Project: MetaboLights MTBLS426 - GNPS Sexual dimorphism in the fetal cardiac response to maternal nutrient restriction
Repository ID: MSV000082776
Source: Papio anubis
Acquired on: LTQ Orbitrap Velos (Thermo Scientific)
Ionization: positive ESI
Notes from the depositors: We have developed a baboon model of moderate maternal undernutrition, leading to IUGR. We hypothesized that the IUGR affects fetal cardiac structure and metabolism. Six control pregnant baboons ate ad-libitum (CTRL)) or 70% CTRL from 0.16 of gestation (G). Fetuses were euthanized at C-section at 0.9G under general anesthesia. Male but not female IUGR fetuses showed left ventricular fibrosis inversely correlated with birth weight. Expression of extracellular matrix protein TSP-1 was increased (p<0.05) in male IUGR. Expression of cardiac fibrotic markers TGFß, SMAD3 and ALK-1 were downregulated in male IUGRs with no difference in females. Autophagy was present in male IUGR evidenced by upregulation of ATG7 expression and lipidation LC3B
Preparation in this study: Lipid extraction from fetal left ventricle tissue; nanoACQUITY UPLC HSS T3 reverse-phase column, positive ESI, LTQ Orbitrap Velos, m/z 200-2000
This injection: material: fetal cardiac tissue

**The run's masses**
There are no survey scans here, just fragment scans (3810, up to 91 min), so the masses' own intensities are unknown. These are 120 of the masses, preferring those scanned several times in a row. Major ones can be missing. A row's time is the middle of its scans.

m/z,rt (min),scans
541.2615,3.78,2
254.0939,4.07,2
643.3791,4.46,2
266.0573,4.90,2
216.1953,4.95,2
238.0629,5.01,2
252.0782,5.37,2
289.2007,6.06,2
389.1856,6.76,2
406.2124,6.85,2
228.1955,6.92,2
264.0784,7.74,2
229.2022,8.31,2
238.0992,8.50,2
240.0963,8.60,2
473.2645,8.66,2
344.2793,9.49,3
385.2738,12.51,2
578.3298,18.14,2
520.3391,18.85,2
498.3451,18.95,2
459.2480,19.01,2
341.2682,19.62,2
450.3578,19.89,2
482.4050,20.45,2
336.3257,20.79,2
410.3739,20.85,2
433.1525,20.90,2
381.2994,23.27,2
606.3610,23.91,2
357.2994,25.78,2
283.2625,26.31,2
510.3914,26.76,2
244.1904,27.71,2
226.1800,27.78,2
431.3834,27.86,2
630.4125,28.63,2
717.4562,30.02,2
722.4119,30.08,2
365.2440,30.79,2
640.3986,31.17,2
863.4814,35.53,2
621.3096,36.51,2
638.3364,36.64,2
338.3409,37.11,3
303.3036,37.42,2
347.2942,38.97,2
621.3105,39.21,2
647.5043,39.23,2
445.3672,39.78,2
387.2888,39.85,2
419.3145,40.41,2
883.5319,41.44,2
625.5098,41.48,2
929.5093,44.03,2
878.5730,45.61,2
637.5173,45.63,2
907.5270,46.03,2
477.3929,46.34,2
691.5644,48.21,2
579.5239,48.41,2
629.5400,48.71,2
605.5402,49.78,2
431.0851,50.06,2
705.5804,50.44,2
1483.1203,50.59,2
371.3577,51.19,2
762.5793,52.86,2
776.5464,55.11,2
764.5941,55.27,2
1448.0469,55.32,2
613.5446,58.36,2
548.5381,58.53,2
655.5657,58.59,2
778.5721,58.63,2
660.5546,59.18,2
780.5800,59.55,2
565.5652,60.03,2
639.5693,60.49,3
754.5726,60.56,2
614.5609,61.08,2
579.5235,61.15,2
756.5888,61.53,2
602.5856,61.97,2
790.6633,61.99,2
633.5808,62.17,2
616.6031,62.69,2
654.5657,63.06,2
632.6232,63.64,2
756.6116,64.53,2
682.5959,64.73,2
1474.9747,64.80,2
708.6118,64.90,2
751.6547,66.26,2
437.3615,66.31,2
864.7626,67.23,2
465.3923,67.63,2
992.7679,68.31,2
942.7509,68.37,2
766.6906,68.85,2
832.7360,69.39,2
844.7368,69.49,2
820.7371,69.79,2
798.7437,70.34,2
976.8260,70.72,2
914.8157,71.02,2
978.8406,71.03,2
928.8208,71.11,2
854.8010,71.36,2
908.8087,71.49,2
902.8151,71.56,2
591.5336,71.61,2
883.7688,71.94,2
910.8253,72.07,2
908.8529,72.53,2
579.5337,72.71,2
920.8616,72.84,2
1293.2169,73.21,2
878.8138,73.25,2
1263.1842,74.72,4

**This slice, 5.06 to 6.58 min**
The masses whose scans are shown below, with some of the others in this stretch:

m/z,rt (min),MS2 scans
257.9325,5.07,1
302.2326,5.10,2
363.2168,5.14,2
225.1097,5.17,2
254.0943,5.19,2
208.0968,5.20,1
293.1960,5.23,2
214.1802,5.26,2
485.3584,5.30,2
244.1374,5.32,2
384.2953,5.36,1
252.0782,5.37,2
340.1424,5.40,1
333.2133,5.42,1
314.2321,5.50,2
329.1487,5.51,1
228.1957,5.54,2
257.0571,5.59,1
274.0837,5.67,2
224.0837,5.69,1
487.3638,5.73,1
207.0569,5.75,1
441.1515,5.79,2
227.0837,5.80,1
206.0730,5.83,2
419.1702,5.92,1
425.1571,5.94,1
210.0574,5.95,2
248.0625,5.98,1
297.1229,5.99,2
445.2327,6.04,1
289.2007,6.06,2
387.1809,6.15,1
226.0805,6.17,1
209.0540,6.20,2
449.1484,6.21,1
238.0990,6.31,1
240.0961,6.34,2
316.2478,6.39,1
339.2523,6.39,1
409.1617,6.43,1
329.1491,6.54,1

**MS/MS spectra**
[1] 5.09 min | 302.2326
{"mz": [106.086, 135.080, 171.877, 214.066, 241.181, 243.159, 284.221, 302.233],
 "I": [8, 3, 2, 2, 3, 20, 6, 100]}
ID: Tentative composition C16H32NO4+. (p = 0.63).
Peaks: 106.086: C4H12NO2+ (loss of C12H20O2); 135.080: C9H11O+; 241.181: C14H25O3+ (loss of C2H7NO); 243.159: C13H23O4+ (loss of C3H9N); 284.221: C16H30NO3+ (loss of H2O); 302.233: C16H32NO4+ precursor

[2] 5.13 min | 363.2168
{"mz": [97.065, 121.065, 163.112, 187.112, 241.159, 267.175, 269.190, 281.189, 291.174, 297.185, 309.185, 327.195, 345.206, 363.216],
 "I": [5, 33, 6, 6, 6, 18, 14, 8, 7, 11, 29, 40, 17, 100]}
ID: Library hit: Hydrocortisone; C21H30O5; [M+H]+; CC12CCC(=O)C=C1CCC1C2C(O)CC2(C)C1CCC2(O)C(=O)CO.
Peaks: 97.065: C6H9O+; 121.065: C8H9O+; 163.112: C11H15O+; 187.112: C13H15O+ (loss of C8H16O4); 241.159: C17H21O+ (loss of C4H10O4); 267.175: C19H23O+; 269.190: C19H25O+ (loss of C2H6O4); 281.189: C20H25O+; 291.174: C21H23O+; 297.185: C20H25O2+; 309.185: C21H25O2+ (loss of 3 H2O); 327.195: C21H27O3+ (loss of 2 H2O); 345.206: C21H29O4+ (loss of H2O); 363.216: C21H31O5+ precursor

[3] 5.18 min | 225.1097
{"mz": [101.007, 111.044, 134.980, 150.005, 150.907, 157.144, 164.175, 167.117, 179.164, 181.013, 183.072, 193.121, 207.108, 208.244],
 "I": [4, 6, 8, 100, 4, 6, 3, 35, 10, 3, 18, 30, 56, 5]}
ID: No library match. No formula scored well. Small ions: 157.144 C7H17N4+.

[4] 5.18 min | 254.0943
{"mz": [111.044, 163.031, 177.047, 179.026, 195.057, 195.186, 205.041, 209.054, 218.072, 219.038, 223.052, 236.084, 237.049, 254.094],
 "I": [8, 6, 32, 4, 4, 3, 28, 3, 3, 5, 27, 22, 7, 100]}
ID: C13H17ClNO2+; most likely C13H16ClNO2 as [M+H]+. No structure assigned. (p = 0.97).
Peaks: 111.044: C6H7O2+ (loss of C7H10ClN); 163.031: C10H8Cl+ (loss of C3H9NO2); 177.047: C11H10Cl+ (loss of C2H7NO2); 179.026: C10H8ClO+ (loss of C3H9NO); 195.057: C11H12ClO+ (loss of C2H5NO); 205.041: C12H10ClO+; 218.072: C13H13ClN+ (loss of 2 H2O); 223.052: C12H12ClO2+ (loss of CH5N); 236.084: C13H15ClNO+ (loss of H2O); 254.094: C13H17ClNO2+ precursor
Structure candidates for C13H16ClNO2 [M+H]+, most likely first: Cyclohexanone, 2-(2-chlorophenyl)-6-hydroxy-2-(methylamino), CNC1(c2ccccc2Cl)CCCC(O)C1=O 0.24; 4-Hydroxyketamine, CNC1(c2ccccc2Cl)CC(O)CCC1=O 0.17; CNC1(c2ccccc2Cl)CCC(O)CC1=O 0.13; something else 0.46

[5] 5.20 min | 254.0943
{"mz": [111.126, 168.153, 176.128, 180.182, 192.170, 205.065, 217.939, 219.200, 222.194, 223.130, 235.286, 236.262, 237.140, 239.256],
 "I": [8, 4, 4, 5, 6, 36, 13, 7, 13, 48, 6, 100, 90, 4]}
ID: Composition C13H17ClNO2+; not identified further. This scan alone may not settle the call. Some main peaks are unassigned, so the spectrum may be mixed.

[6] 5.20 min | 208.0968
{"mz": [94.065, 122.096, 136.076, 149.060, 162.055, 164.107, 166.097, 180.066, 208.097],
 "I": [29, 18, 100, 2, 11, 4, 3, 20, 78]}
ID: Tentatively ethyl 4-acetamidobenzoate, CCOC(=O)c1ccc(NC(C)=O)cc1 (C11H13NO3, [M+H]+). (p = 0.70).
Peaks: 94.065: C6H8N+ (loss of C5H6O3); 122.096: C8H12N+ (loss of C3H2O3); 136.076: C8H10NO+ (loss of C3H4O2); 162.055: C9H8NO2+ (loss of C2H6O); 164.107: C10H14NO+ (loss of CO2); 180.066: C9H10NO3+ (loss of C2H4); 208.097: C11H14NO3+ precursor
Structure candidates for C11H13NO3 [M+H]+, most likely first: ethyl 4-acetamidobenzoate, CCOC(=O)c1ccc(NC(C)=O)cc1 0.70; something else 0.30

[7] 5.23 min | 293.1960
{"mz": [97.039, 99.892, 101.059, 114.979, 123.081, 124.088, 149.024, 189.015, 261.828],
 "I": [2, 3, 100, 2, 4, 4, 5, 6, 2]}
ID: C14H29O6+; most likely C14H28O6 as [M+H]+. No structure assigned. This scan alone may not settle the call. (p = 0.84).
Peaks: 101.059: C5H9O2+ (loss of C9H20O4)

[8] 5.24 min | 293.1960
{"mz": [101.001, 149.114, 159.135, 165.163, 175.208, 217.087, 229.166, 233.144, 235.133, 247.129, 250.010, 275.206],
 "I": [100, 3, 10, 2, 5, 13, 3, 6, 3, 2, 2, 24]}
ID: Tentative composition C14H29O6+. This scan alone may not settle the call. Some main peaks are unassigned, so the spectrum may be mixed.

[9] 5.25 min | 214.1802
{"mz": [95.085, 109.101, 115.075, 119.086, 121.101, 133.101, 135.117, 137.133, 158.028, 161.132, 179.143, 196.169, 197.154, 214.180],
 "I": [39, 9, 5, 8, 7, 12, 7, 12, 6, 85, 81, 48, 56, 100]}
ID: Composition C12H24NO2+; not identified further. (p = 0.96).
Peaks: 95.085: C7H11+ (loss of C5H13NO2); 109.101: C8H13+ (loss of C4H11NO2); 115.075: C6H11O2+ (loss of C6H13N); 119.086: C9H11+; 121.101: C9H13+; 133.101: C10H13+; 135.117: C10H15+; 137.133: C10H17+ (loss of C2H7NO2); 161.132: C12H17+ (loss of 2 H2O + NH3); 179.143: C12H19O+ (loss of H2O + NH3); 196.169: C12H22NO+ (loss of H2O); 197.154: C12H21O2+ (loss of NH3); 214.180: C12H24NO2+ precursor

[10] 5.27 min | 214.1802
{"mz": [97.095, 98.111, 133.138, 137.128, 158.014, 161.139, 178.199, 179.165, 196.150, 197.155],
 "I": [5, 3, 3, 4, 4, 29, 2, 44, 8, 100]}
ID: Tentative composition C12H24NO2+.

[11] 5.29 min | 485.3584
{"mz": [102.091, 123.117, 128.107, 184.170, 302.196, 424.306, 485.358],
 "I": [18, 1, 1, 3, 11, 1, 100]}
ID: [M+H]+ of C26H48N2O6, probably CC1(C)CC(OC(=O)CCC(=O)OC2CC(C)(C)N(CCO)C(C)(C)C2)CC(C)(C)N1CCO. (p = 0.71). Likely class: Piperidines.
Peaks: 102.091: C5H12NO+; 123.117: C9H15+; 128.107: C7H14NO+; 184.170: C11H22NO+ from *C1CC(C)(C)N(CCO)C(C)(C)C1; 302.196: C15H28NO5+ from *OC(=O)CCC(=O)OC1CC(C)(C)N(CCO)C(C)(C)C1; 424.306: C24H42NO5+ (loss of C2H7NO); 485.358: C26H49N2O6+ precursor
Structure candidates for C26H48N2O6 [M+H]+, most likely first: CC1(C)CC(OC(=O)CCC(=O)OC2CC(C)(C)N(CCO)C(C)(C)C2)CC(C)(C)N1CCO 0.71; CCON1C(C)(C)CC(OC(=O)CCC(=O)OC2CC(C)(C)N(OCC)C(C)(C)C2)CC1(C)C 0.04; something else 0.25

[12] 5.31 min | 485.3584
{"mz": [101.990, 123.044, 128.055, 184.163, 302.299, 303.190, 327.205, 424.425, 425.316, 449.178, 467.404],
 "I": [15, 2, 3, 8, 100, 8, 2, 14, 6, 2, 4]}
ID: Composition C26H49N2O6+; not identified further. This scan alone may not settle the call.

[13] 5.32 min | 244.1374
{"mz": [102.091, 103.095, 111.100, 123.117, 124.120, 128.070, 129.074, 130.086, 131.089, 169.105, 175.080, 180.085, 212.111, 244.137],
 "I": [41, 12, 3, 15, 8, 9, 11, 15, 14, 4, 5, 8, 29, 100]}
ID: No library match. No formula scored well. Losses from the precursor: CH4O to 212.111. Small ions: 130.086 C6H12NO2+, 123.117 C9H15+.

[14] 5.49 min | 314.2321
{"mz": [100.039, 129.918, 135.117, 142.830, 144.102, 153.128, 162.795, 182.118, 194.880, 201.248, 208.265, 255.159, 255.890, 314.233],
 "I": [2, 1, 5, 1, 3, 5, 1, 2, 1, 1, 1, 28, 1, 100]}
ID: Composition C17H32NO4+; not identified further. (p = 0.98).
Peaks: 100.039: C4H6NO2+; 135.117: C10H15+ (loss of C7H17NO4); 144.102: C7H14NO2+ (loss of C10H18O2); 153.128: C10H17O+ (loss of C7H15NO3); 182.118: C10H16NO2+ (loss of C7H16O2); 255.159: C14H23O4+ (loss of C3H9N); 314.233: C17H32NO4+ precursor

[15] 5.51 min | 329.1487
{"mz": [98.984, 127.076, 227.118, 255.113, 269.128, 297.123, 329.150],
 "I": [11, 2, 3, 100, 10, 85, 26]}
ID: C18H21N2O4+; most likely C18H20N2O4 as [M+H]+. No structure assigned. (p = 0.94).
Peaks: 255.113: C15H15N2O2+ (loss of C3H6O2); 269.128: C16H17N2O2+ (loss of C2H4O2); 297.123: C17H17N2O3+ (loss of CH4O); 329.150: C18H21N2O4+ precursor
Structure candidates for C18H20N2O4 [M+H]+, most likely first: C=CC1=C(C)C(=O)NC1=Cc1[nH]c(C=O)c(CCC(=O)OC)c1C 0.04; CCC1=C2CCc3c([nH]c(C=O)c3CCC(=O)OC)C=C2NC1=O 0.04; C=CC1=C(C)C(=Cc2[nH]c(C=O)c(CCC(=O)OC)c2C)NC1=O 0.04; something else 0.88

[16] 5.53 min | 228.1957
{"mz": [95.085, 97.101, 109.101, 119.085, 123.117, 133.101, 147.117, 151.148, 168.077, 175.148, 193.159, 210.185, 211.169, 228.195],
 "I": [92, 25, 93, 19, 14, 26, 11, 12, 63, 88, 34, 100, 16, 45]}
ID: Composition C13H26NO2+; not identified further. (p = 1.00).
Peaks: 95.085: C7H11+ (loss of C6H15NO2); 97.101: C7H13+ (loss of C6H13NO2); 109.101: C8H13+ (loss of C5H13NO2); 119.085: C9H11+; 123.117: C9H15+ (loss of C4H11NO2); 133.101: C10H13+; 147.117: C11H15+; 151.148: C11H19+ (loss of C2H7NO2); 175.148: C13H19+ (loss of 2 H2O + NH3); 193.159: C13H21O+ (loss of H2O + NH3); 210.185: C13H24NO+ (loss of H2O); 211.169: C13H23O2+ (loss of NH3); 228.195: C13H26NO2+ precursor

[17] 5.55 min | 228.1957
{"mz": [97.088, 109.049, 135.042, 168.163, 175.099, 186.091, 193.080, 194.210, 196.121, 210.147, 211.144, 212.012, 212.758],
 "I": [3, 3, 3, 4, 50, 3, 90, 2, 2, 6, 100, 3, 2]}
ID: Composition C13H26NO2+; not identified further. This scan alone may not settle the call. Some main peaks are unassigned, so the spectrum may be mixed.

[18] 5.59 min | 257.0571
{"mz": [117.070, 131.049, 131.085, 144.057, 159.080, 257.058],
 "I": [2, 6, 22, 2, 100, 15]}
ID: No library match. Formula candidates: C11H14O5P+, score 0.59; C12H14ClO4+, score 0.31; C13H14KO3+, score 0.09. If right, neutral C11H13O5P, [M+H]+. If C11H14O5P+: assigned ions: 159.080 C11H11O+, 131.085 C10H11+, 131.049 C9H7O+. Losses from the precursor: H3PO4 to 159.080.

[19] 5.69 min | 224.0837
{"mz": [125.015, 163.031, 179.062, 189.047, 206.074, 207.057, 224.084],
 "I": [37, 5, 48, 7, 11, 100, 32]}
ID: Level 3: C12H14ClNO | [M+H]+ | Norketamine or isomer | NC1(c2ccccc2Cl)CCCCC1=O.
Peaks: 125.015: C7H6Cl+ (loss of C5H9NO); 163.031: C10H8Cl+ (loss of C2H7NO); 179.062: C11H12Cl+ (loss of CH3NO); 189.047: C12H10Cl+ (loss of H2O + NH3); 206.074: C12H13ClN+ (loss of H2O); 207.057: C12H12ClO+ (loss of NH3); 224.084: C12H15ClNO+ precursor

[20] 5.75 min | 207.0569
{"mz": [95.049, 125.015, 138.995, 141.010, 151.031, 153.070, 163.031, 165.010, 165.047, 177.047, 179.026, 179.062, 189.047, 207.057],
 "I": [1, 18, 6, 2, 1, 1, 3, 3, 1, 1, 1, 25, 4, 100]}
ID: Comes out with scan 19, and together they fit one molecule, C12H14ClNO, as [M+H]+ there and [M+H-NH3]+ here. That would make the ion C12H12ClO+.
Peaks: 95.049: C6H7O+ (loss of C6H5Cl); 125.015: C7H6Cl+ (loss of C5H6O); 138.995: C7H4ClO+ (loss of C5H8); 141.010: C7H6ClO+ (loss of C5H6); 151.031: C9H8Cl+ (loss of C3H4O); 163.031: C10H8Cl+ (loss of C2H4O); 165.010: C9H6ClO+ (loss of C3H6); 165.047: C10H10Cl+ (loss of C2H2O); 179.062: C11H12Cl+ (loss of CO); 189.047: C12H10Cl+ (loss of H2O); 207.057: C12H12ClO+ precursor
Structure candidates, most likely first: 2-(2-chlorophenyl)-2-hydroxycyclohexan-1-one, O=C1CCCCC1(O)c1ccccc1Cl as [M+H-H2O]+ 0.22; 2-(4-chlorophenyl)cyclohex-2-en-1-one, O=C1CCCC=C1c1ccc(Cl)cc1 as [M+H]+ 0.04; 2-[(2-chlorophenyl)methylidene]cyclopentan-1-one, O=C1CCCC1=Cc1ccccc1Cl as [M+H]+ 0.04; something else 0.70

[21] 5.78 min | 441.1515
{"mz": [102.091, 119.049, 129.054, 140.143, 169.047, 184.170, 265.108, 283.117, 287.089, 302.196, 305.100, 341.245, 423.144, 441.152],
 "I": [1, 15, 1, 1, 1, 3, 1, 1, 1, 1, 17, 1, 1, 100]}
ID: C22H26NaO8+; most likely C22H26O8 as [M+Na]+. No structure assigned. (p = 0.94).
Peaks: 119.049: C8H7O+; 169.047: C6H10NaO4+; 265.108: C14H17O5+ (loss of C8H9NaO3); 287.089: C14H16NaO5+ (loss of C8H10O3); 305.100: C14H18NaO6+ (loss of C8H8O2); 441.152: C22H26NaO8+ precursor

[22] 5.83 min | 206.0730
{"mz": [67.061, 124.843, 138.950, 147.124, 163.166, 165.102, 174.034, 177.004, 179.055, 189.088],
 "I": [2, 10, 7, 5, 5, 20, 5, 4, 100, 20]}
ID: Composition C12H13ClN+; not identified further. This scan alone may not settle the call. Some main peaks are unassigned, so the spectrum may be mixed.

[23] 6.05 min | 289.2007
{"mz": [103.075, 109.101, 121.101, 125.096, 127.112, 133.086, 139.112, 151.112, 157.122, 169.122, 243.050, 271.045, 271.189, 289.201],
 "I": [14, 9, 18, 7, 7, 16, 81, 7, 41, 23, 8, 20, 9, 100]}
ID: Composition C15H29O5+; not identified further. (p = 0.98).
Peaks: 103.075: C5H11O2+ (loss of C10H18O3); 109.101: C8H13+ (loss of C7H16O5); 121.101: C9H13+; 125.096: C8H13O+ (loss of C7H16O4); 127.112: C8H15O+ (loss of C7H14O4); 133.086: C6H13O3+ (loss of C9H16O2); 139.112: C9H15O+ (loss of C6H14O4); 151.112: C10H15O+; 157.122: C9H17O2+ (loss of C6H12O3); 169.122: C10H17O2+ (loss of C5H12O3); 271.189: C15H27O4+ (loss of H2O); 289.201: C15H29O5+ precursor

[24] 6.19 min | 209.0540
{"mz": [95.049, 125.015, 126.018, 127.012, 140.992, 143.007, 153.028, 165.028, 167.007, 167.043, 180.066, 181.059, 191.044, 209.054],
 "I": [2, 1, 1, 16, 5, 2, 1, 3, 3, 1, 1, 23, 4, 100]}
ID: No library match. Formula candidates: C9H12ClF2O+, score 0.88. If C9H12ClF2O+: peaks explained: 191.044 C9H10ClF2+, 181.059 C8H12ClF2+, 167.043 C7H10ClF2+, 167.007 C6H6ClF2O+, 165.028 C7H8ClF2+, 153.028 C6H8ClF2+, 143.007 C4H6ClF2O+, 140.992 C4H4ClF2O+, 127.012 C4H6ClF2+, 95.049 C6H7O+. Losses from the precursor: H2O to 191.044, CO to 181.059, C3H6 to 167.007, C5H8 to 140.992.

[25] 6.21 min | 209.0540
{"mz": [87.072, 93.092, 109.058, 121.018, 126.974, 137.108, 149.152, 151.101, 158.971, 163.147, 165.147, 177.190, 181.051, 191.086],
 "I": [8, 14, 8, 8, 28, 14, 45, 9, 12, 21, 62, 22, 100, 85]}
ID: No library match. No formula scored well.

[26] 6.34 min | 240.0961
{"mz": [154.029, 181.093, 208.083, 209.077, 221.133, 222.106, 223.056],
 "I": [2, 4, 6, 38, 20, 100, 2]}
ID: Tentative composition C13H17ClNO+. The selected precursor is its M+2 isotope peak.

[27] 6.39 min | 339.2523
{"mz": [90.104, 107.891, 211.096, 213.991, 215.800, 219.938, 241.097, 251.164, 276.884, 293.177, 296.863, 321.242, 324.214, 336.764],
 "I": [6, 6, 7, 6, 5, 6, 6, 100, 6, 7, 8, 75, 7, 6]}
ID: Composition C20H35O4+; not identified further. (p = 0.96).
Peaks: 211.096: C11H15O4+ (loss of C9H20); 251.164: C15H23O3+ (loss of C5H12O); 321.242: C20H33O3+ (loss of H2O)
Structure candidates for C20H34O4 [M+H]+, most likely first: 3-(1-hydroxydodecylidene)-6-propyloxane-2,4-dione, CCCCCCCCCCCC(O)=C1C(=O)CC(CCC)OC1=O 0.07; CCCCCCCCC(C)(O)CCc1oc(OC)c(C)c(=O)c1C 0.05; 3-(1-hydroxybutylidene)-6-undecyloxane-2,4-dione, CCCCCCCCCCCC1CC(=O)C(=C(O)CCC)C(=O)O1 0.04; something else 0.84

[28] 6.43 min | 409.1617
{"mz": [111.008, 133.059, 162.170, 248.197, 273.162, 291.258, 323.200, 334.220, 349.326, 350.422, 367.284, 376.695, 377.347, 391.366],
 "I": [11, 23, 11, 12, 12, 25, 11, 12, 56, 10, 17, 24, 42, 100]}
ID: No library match. No formula scored well. Small ions: 111.008 C5H3O3+.

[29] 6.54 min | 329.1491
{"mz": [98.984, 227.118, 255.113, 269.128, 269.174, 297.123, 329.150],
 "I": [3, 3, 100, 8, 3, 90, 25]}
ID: C18H21N2O4+; most likely C18H20N2O4 as [M+H]+. No structure assigned. (p = 0.94).
Peaks: 255.113: C15H15N2O2+ (loss of C3H6O2); 269.128: C16H17N2O2+ (loss of C2H4O2); 297.123: C17H17N2O3+ (loss of CH4O); 329.150: C18H21N2O4+ precursor
Structure candidates for C18H20N2O4 [M+H]+, most likely first: C=CC1=C(C)C(=O)NC1=Cc1[nH]c(C=O)c(CCC(=O)OC)c1C 0.04; CCC1=C2CCc3c([nH]c(C=O)c3CCC(=O)OC)C=C2NC1=O 0.04; C=CC1=C(C)C(=Cc2[nH]c(C=O)c(CCC(=O)OC)c2C)NC1=O 0.04; something else 0.88

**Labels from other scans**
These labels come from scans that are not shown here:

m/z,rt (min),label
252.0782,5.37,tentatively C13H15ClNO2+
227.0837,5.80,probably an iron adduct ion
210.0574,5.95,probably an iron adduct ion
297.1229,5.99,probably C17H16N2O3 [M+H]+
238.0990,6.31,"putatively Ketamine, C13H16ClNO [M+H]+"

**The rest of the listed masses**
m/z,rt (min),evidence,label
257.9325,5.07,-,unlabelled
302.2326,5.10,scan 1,tentatively C16H32NO4+
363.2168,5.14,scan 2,"putatively Hydrocortisone, C21H30O5 [M+H]+"
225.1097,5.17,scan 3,unlabelled
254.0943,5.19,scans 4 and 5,probably C13H16ClNO2 [M+H]+
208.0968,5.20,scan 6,"tentatively ethyl 4-acetamidobenzoate, C11H13NO3 [M+H]+"
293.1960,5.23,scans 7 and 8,probably C14H28O6 [M+H]+
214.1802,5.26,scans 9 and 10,C12H24NO2+
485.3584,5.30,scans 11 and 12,"likely CC1(C)CC(OC(=O)CCC(=O)OC2CC(C)(C)N(CCO)C(C)(C)C2)CC(C)(C)N1CCO, C26H48N2O6 [M+H]+, usually a lab contaminant"
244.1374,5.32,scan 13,unlabelled
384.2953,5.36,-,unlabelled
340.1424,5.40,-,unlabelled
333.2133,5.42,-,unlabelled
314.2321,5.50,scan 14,C17H32NO4+
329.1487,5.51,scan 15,probably C18H20N2O4 [M+H]+
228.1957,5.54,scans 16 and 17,C13H26NO2+
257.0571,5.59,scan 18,unlabelled
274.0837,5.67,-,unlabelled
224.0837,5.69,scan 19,"tentatively Norketamine or an isomer, C12H14ClNO [M+H]+"
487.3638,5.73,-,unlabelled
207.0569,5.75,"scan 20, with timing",probably [M+H-NH3]+ of the molecule that gives 224.0837 (tentatively Norketamine or an isomer)
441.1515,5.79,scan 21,probably C22H26O8 [M+Na]+
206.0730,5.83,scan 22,probably C12H13ClN+ (the spectrum may be mixed)
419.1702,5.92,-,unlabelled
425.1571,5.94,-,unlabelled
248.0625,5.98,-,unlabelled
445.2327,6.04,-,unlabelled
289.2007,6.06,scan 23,C15H29O5+
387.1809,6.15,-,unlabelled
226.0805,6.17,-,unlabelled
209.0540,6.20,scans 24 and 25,unlabelled
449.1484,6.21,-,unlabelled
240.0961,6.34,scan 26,perhaps an isotope peak of C13H17ClNO+
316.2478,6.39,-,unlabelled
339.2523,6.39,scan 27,C20H35O4+
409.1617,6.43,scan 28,unlabelled
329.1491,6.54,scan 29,probably C18H20N2O4 [M+H]+

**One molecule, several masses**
- At 5.69 min, 2 masses probably come from one molecule, tentatively Norketamine or an isomer (C12H14ClNO): 224.0837 [M+H]+ and 207.0569 [M+H-NH3]+.